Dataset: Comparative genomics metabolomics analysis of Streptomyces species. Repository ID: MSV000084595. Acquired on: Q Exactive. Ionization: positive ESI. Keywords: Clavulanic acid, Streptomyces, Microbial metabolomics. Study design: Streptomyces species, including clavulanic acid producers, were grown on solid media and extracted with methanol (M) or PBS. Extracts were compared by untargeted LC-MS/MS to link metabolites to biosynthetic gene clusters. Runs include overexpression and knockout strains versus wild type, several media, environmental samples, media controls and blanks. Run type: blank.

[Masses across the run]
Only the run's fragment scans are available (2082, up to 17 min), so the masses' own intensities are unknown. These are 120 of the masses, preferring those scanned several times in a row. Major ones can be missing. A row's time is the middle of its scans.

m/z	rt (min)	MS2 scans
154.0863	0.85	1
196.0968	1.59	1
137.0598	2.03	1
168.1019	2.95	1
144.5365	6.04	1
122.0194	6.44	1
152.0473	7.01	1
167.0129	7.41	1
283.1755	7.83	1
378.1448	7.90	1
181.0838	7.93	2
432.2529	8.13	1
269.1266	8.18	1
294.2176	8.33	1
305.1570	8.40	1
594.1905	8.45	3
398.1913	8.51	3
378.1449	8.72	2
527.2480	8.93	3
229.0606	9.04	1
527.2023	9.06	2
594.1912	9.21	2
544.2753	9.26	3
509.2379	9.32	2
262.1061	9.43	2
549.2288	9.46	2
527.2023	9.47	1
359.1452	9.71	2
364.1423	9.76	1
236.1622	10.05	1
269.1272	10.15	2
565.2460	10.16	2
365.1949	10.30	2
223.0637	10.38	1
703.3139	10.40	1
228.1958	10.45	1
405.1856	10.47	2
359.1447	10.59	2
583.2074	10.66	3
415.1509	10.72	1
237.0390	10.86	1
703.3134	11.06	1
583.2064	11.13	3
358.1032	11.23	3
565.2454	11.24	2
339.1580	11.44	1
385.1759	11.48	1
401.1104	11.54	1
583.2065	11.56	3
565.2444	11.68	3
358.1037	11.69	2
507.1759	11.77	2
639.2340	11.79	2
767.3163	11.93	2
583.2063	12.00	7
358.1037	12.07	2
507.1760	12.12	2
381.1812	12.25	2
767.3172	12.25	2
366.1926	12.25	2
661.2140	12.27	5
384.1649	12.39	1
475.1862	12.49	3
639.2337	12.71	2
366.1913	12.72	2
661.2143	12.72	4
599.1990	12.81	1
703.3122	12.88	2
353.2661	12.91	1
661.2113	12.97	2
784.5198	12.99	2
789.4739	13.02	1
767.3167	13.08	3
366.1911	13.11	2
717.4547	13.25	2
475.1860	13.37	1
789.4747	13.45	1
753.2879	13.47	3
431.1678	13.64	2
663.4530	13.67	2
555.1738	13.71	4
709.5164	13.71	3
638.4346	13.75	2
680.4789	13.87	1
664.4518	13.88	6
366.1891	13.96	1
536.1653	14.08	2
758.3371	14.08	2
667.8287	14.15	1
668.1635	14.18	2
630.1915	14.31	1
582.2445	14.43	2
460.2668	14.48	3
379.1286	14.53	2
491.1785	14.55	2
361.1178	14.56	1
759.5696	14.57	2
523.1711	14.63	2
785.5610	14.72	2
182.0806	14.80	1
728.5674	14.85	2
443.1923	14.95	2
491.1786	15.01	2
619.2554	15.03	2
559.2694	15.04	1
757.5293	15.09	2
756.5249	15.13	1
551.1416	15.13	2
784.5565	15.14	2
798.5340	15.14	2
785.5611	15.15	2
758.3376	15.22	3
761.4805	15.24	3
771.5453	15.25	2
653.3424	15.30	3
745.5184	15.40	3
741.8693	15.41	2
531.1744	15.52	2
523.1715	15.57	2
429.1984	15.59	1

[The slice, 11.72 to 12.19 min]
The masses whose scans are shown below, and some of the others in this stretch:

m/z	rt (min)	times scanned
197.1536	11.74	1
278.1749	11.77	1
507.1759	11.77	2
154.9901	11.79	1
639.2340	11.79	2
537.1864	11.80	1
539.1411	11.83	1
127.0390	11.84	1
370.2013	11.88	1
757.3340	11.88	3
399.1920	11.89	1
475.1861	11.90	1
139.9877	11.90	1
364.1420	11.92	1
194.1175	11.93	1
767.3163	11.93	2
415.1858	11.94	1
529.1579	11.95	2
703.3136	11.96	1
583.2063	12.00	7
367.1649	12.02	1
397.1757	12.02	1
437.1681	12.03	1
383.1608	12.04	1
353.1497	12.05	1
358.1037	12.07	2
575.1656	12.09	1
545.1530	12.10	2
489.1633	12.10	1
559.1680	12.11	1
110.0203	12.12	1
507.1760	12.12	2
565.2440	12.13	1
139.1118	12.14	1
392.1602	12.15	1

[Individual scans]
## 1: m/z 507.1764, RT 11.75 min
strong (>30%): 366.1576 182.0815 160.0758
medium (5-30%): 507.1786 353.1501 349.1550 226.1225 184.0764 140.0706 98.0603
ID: Reads as calcium adduct ion (CaC17H38NO11Cl+).

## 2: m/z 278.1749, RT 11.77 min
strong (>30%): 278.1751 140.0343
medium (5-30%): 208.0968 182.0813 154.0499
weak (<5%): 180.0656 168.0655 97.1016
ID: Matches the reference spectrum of 2-hydroxy-6,6a,8,10-tetramethyl-6,7,8,9,10,10a-hexahydroisochromeno[4,3-c]pyridin-1-one. Formula C16H23NO3, ion [M+H]+, structure CC1CC(C)C2c3c(ccn(O)c3=O)OC(C)C2(C)C1.
Peaks:
140.0343 C6H6NO3+
154.0499 C7H8NO3+
168.0655 C8H10NO3+
180.0656 C9H10NO3+ loss of C7H14
182.0813 C9H12NO3+ loss of C7H12
208.0968 C11H14NO3+ loss of C5H10
278.1751 C16H24NO3+ (precursor)

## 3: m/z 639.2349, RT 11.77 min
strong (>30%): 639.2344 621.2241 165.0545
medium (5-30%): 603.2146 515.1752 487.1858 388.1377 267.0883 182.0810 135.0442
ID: Formula only (level 4): C31H37F3N2O7S, [M+H]+.
Peaks:
135.0442 C8H7O2+
267.0883 C10H16FO7+
603.2146 C31H34F3N2O5S+ loss of 2 H2O
621.2241 C31H36F3N2O6S+ loss of H2O
639.2344 C31H38F3N2O7S+ (precursor)

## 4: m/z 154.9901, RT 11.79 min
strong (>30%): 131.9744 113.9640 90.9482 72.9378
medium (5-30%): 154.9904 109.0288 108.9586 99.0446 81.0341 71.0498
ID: Likely inorganic or metal-containing ion.

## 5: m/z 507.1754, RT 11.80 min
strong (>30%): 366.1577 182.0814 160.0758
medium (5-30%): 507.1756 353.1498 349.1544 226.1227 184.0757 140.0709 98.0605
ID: Reads as calcium adduct ion (CaC17H38NO11Cl+).

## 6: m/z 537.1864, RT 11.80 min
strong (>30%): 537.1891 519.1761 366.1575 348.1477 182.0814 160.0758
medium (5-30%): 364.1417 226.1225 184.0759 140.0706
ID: Losses from the precursor: H2O to 519.1761. Candidate ion formulas, none certain: C28H29N2O9+, score 0.85. Top candidate: [M+H]+ of C28H28N2O9. Assuming C28H29N2O9+: peaks explained: 519.1761 C28H27N2O8+, 226.1225 C15H16NO+, 184.0759 C12H10NO+, 182.0814 C9H12NO3+, 160.0758 C10H10NO+, 140.0706 C7H10NO2+.

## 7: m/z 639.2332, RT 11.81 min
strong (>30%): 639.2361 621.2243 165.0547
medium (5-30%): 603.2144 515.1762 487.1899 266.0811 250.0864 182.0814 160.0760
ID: Losses from the precursor: H2O to 621.2243, 2 H2O to 603.2144. Candidate ion formulas, none certain: C34H36N2NaO9+, score 0.10.

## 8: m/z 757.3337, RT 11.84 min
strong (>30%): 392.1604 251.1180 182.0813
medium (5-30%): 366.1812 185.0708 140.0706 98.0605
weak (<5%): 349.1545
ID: Small ions: 98.0605 C5H8NO+. Candidate ion formulas, none certain: C30H53N4O18+, score 0.09.

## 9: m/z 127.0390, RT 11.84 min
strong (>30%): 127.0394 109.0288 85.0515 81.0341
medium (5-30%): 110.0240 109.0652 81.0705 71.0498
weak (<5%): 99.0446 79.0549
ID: Ion formula C6H7O3+; adduct and structure open.
Peaks:
71.0498 C4H7O+ loss of C2O2
81.0341 C5H5O+ loss of CH2O2
99.0446 C5H7O2+ loss of CO
109.0288 C6H5O2+ loss of H2O
127.0394 C6H7O3+ (precursor)

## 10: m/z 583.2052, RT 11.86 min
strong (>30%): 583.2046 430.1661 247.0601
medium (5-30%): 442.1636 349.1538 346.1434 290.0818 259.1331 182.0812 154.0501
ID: Small ions: 154.0501 C7H8NO3+.

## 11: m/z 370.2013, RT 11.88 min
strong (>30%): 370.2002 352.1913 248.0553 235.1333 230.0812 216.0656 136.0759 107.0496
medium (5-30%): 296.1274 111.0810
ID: Ion formula C22H28NO4+; adduct and structure open.
Peaks:
107.0496 C7H7O+
111.0810 C7H11O+
136.0759 C8H10NO+
216.0656 C12H10NO3+
230.0812 C13H12NO3+
235.1333 C14H19O3+
352.1913 C22H26NO3+ loss of H2O
370.2002 C22H28NO4+ (precursor)

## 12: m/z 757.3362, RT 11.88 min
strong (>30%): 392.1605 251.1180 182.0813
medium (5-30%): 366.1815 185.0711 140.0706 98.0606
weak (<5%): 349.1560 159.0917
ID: Ion formula probably C31H59NaO17P+. This ion alone may not settle the call.

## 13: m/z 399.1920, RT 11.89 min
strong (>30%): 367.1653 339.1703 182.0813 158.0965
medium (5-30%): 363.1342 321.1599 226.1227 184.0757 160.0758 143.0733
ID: Small ions: 158.0965 C11H12N+. Candidate ion formulas, none certain: C22H27N2O5+, score 0.41.

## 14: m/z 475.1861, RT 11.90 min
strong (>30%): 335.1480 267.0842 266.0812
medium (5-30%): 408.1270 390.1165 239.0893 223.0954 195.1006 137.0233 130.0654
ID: Small ions: 130.0654 C9H8N+.

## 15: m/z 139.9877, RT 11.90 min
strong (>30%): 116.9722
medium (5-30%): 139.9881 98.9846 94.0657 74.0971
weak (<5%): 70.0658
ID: Likely inorganic or metal-containing ion.

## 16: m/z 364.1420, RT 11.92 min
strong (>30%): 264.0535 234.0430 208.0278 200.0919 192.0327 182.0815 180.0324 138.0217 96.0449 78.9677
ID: Small ions: 96.0449 C5H6NO+. Candidate ion formulas, none certain: C18H23ClN3O3+, score 0.39; C15H26NO7S+, score 0.38; C17H23N3O4P+, score 0.13.

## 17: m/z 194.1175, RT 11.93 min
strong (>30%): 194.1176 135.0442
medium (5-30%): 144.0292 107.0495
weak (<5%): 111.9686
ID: Tentatively (4-carboxyphenyl)methyl-trimethylazanium, C[N+](C)(C)Cc1ccc(C(=O)O)cc1 or a related isomer (C11H16NO2, [M]+).
Structure candidates for C11H16NO2 [M]+, most likely first:
(4-carboxyphenyl)methyl-trimethylazanium, C[N+](C)(C)Cc1ccc(C(=O)O)cc1 48%
(3-carboxyphenyl)methyl-trimethylazanium, C[N+](C)(C)Cc1cccc(C(=O)O)c1 6%
other 46%
Peaks:
107.0495 C7H7O+ loss of C4H9NO
135.0442 C8H7O2+ loss of C3H9N
194.1176 C11H16NO2+ (precursor)

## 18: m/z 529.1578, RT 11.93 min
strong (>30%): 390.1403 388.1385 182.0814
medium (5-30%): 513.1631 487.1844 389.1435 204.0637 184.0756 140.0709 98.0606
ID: Losses from the precursor: C2H8NO4P to 388.1385. Small ions: 140.0709 C7H10NO2+, 98.0606 C5H8NO+.

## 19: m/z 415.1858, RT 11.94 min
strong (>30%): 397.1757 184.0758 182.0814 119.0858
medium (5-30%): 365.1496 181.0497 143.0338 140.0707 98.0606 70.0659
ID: Losses from the precursor: H2O to 397.1757. Candidate ion formulas, none certain: C22H27N2O6+, score 0.89. Top candidate: [M+H]+ of C22H26N2O6. Assuming C22H27N2O6+: assigned product ions: 397.1757 C22H25N2O5+, 365.1496 C21H21N2O4+, 184.0758 C12H10NO+, 182.0814 C9H12NO3+, 181.0497 C9H9O4+, 143.0338 C6H7O4+, 140.0707 C7H10NO2+, 119.0858 C9H11+, 98.0606 C5H8NO+, 70.0659 C4H8N+.

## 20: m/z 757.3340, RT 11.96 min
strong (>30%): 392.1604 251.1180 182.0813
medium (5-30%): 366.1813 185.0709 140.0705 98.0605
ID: Small ions: 98.0605 C5H8NO+. Candidate ion formulas, none certain: C30H53N4O18+, score 0.18.

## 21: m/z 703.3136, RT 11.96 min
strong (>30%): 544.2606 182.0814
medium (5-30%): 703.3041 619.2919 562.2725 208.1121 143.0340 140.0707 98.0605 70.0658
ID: Candidate ion formulas, none certain: C38H44FN4O8+, score 0.84. Top candidate: [M+H]+ of C38H43FN4O8. Assuming C38H44FN4O8+: assigned product ions: 619.2919 C37H39N4O5+, 208.1121 C15H14N+, 182.0814 C9H12NO3+, 143.0340 C6H7O4+, 140.0707 C7H10NO2+, 98.0605 C5H8NO+, 70.0658 C4H8N+.

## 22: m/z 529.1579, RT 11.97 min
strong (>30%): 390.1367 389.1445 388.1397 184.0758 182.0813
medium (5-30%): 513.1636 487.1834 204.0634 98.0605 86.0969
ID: Losses from the precursor: C2H8NO4P to 388.1397. Small ions: 98.0605 C5H8NO+, 86.0969 C5H12N+. Candidate ion formulas, none certain: C27H26N2NaO8+, score 0.17.

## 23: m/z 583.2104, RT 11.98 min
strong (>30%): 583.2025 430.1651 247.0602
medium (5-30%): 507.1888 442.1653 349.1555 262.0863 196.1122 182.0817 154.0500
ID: Small ions: 154.0500 C7H8NO3+.

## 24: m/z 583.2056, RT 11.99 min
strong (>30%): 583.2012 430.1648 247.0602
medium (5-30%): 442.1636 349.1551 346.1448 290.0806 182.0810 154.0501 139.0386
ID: Small ions: 154.0501 C7H8NO3+. Candidate ion formulas, none certain: C31H32N2NaO8+, score 0.17.

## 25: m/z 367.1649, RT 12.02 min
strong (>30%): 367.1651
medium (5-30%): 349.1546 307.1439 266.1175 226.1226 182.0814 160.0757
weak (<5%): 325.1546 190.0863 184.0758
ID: Ion C21H23N2O4+, likely [M+H]+ of C21H22N2O4; structure open.
Structure candidates for C21H22N2O4 [M+H]+, most likely first:
Speradine a, CC(=O)C1=C(O)C2C3C4C(=O)N(C)c5cccc(c54)CC3C(C)(C)N2C1=O 23%
other 77%
Peaks:
160.0757 C10H10NO+
182.0814 C9H12NO3+
184.0758 C12H10NO+
190.0863 C11H12NO2+
226.1226 C15H16NO+
266.1175 C17H16NO2+
307.1439 C19H19N2O2+ loss of C2H4O2
325.1546 C19H21N2O3+ loss of C2H2O
349.1546 C21H21N2O3+ loss of H2O
367.1651 C21H23N2O4+ (precursor)

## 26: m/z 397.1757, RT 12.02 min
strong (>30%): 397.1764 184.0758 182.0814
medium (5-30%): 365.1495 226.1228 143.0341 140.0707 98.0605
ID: Level 4: C22H24N2O5 | [M+H]+.
Peaks:
98.0605 C5H8NO+
140.0707 C7H10NO2+
143.0341 C6H7O4+
182.0814 C9H12NO3+
184.0758 C12H10NO+
226.1228 C15H16NO+
365.1495 C21H21N2O4+ loss of CH4O
397.1764 C22H25N2O5+ (precursor)

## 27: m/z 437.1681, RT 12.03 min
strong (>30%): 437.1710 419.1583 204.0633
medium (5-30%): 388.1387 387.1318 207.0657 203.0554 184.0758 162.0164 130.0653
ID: Ion C22H26N2NaO6+, likely [M+Na]+ of C22H26N2O6; structure open. This ion alone may not settle the call.
Peaks:
130.0653 C9H8N+
162.0164 C6H5NNaO3+
184.0758 C12H10NO+
203.0554 C8H11O6+
204.0633 C9H11NNaO3+
207.0657 C11H11O4+
419.1583 C22H24N2NaO5+ loss of H2O
437.1710 C22H26N2NaO6+ (precursor)

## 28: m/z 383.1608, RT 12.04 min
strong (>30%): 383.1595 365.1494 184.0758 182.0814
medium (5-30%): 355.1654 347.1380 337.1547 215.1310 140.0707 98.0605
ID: Formula only (level 4): C21H22N2O5, [M+H]+.
Peaks:
98.0605 C5H8NO+
140.0707 C7H10NO2+
182.0814 C9H12NO3+
184.0758 C12H10NO+
215.1310 C14H17NO+•
337.1547 C20H21N2O3+ loss of CH2O2
355.1654 C20H23N2O4+ loss of CO
365.1494 C21H21N2O4+ loss of H2O
383.1595 C21H23N2O5+ (precursor)

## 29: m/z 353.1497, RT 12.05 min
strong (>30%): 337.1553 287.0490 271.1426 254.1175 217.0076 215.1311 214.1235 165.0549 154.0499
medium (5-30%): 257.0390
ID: Not annotated.

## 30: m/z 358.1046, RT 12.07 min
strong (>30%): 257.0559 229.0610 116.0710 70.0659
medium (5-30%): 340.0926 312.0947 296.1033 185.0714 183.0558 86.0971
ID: Ion C17H16N3O6+, likely [M+H]+ of C17H15N3O6; structure open.
Peaks:
70.0659 C4H8N+
116.0710 C5H10NO2+
183.0558 C11H7N2O+
185.0714 C11H9N2O+
229.0610 C12H9N2O3+
257.0559 C13H9N2O4+
296.1033 C16H14N3O3+ loss of CH2O3
340.0926 C17H14N3O5+ loss of H2O

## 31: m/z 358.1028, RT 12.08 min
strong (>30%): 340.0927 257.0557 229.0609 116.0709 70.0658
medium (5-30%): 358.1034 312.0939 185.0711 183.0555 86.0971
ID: Ion C17H16N3O6+, likely [M+H]+ of C17H15N3O6; structure open. Likely class: Harmala alkaloids.
Peaks:
70.0658 C4H8N+
116.0709 C5H10NO2+
183.0555 C11H7N2O+
185.0711 C11H9N2O+
229.0609 C12H9N2O3+
257.0557 C13H9N2O4+
340.0927 C17H14N3O5+ loss of H2O
358.1034 C17H16N3O6+ (precursor)

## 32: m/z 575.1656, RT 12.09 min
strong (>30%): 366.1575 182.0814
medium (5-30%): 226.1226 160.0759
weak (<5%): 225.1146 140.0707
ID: Candidate ion formulas, none certain: C30H27N2O10+, score 0.28.

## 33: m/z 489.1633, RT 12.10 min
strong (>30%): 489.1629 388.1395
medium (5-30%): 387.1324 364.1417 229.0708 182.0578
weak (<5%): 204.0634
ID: Ion C25H26N2NaO7+, likely [M+Na]+ of C25H26N2O7; structure open.
Peaks:
182.0578 C10H9NNaO+
204.0634 C9H11NNaO3+
229.0708 C10H13O6+
387.1324 C21H20N2NaO4+
388.1395 C20H22NO7+
489.1629 C25H26N2NaO7+ (precursor)

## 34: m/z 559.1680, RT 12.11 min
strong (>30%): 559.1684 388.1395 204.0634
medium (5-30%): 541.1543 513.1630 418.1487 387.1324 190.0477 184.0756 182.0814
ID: Losses from the precursor: CH2O2 to 513.1630. Candidate ion formulas, none certain: C28H28N2NaO9+, score 0.33.

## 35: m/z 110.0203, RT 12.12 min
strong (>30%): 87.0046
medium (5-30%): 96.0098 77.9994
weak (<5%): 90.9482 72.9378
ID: Likely inorganic or metal-containing ion.

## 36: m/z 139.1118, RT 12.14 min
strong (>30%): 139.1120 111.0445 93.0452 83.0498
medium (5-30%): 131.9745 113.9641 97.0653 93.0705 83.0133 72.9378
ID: Ion formula C9H15O+; adduct and structure open.

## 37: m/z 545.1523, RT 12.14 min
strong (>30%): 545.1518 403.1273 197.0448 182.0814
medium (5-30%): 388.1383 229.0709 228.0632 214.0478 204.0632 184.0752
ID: No annotation.

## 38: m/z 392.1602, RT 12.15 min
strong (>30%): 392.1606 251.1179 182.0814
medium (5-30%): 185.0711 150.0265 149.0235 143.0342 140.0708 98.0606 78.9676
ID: Ion formula probably C22H22N3O4+.
Peaks:
98.0606 C5H8NO+
140.0708 C7H10NO2+
143.0342 C6H7O4+
149.0235 C8H5O3+
182.0814 C9H12NO3+
185.0711 C11H9N2O+
251.1179 C16H15N2O+
392.1606 C22H22N3O4+ (precursor)

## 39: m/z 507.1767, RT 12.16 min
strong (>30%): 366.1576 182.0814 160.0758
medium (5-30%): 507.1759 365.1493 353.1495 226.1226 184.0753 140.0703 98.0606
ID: Reads as calcium adduct ion (CaC17H38NO11Cl+).

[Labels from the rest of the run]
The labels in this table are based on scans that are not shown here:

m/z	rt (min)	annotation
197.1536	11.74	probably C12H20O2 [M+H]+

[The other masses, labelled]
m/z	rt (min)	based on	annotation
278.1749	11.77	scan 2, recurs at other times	putatively 2-hydroxy-6,6a,8,10-tetramethyl-6,7,8,9,10,10a-hexahydroisochromeno[4,3-c]pyridin-1-one, C16H23NO3 [M+H]+ (perhaps background, or a peak's tail)
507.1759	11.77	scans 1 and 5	probably a calcium adduct ion
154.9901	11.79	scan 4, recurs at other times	probably an inorganic or metal-containing ion (perhaps background, or a peak's tail)
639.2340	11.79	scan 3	probably C31H37F3N2O7S [M+H]+
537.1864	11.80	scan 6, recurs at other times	unlabelled (perhaps background, or a peak's tail)
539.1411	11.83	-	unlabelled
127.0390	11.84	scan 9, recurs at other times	C6H7O3+ (perhaps background, or a peak's tail)
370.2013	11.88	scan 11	C22H28NO4+
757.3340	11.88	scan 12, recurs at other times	tentatively C31H59NaO17P+ (perhaps background, or a peak's tail)
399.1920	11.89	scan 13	unlabelled
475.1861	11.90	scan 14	unlabelled
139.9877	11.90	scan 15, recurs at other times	probably an inorganic or metal-containing ion (perhaps background, or a peak's tail)
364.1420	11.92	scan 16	unlabelled
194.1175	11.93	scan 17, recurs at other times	tentatively (4-carboxyphenyl)methyl-trimethylazanium or an isomer, C11H16NO2 [M]+, usually a lab contaminant (perhaps background, or a peak's tail)
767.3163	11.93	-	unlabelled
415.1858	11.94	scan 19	unlabelled
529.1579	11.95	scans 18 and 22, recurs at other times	unlabelled (perhaps background, or a peak's tail)
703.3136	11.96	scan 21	unlabelled
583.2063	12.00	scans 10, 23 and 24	unlabelled
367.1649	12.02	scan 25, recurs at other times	probably C21H22N2O4 [M+H]+ (perhaps background, or a peak's tail)
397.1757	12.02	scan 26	probably C22H24N2O5 [M+H]+
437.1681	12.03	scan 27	probably C22H26N2O6 [M+Na]+
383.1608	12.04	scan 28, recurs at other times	probably C21H22N2O5 [M+H]+ (perhaps background, or a peak's tail)
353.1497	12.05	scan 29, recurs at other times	unlabelled (perhaps background, or a peak's tail)
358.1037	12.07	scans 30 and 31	probably C17H15N3O6 [M+H]+
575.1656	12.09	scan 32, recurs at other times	unlabelled (perhaps background, or a peak's tail)
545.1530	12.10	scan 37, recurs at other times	unlabelled (perhaps background, or a peak's tail)
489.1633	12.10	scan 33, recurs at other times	probably C25H26N2O7 [M+Na]+ (perhaps background, or a peak's tail)
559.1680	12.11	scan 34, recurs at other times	unlabelled (perhaps background, or a peak's tail)
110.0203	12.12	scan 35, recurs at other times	probably an inorganic or metal-containing ion (perhaps background, or a peak's tail)
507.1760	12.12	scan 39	probably a calcium adduct ion
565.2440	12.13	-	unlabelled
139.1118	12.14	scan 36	probably C9H15O+
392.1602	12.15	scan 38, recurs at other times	tentatively C22H22N3O4+ (perhaps background, or a peak's tail)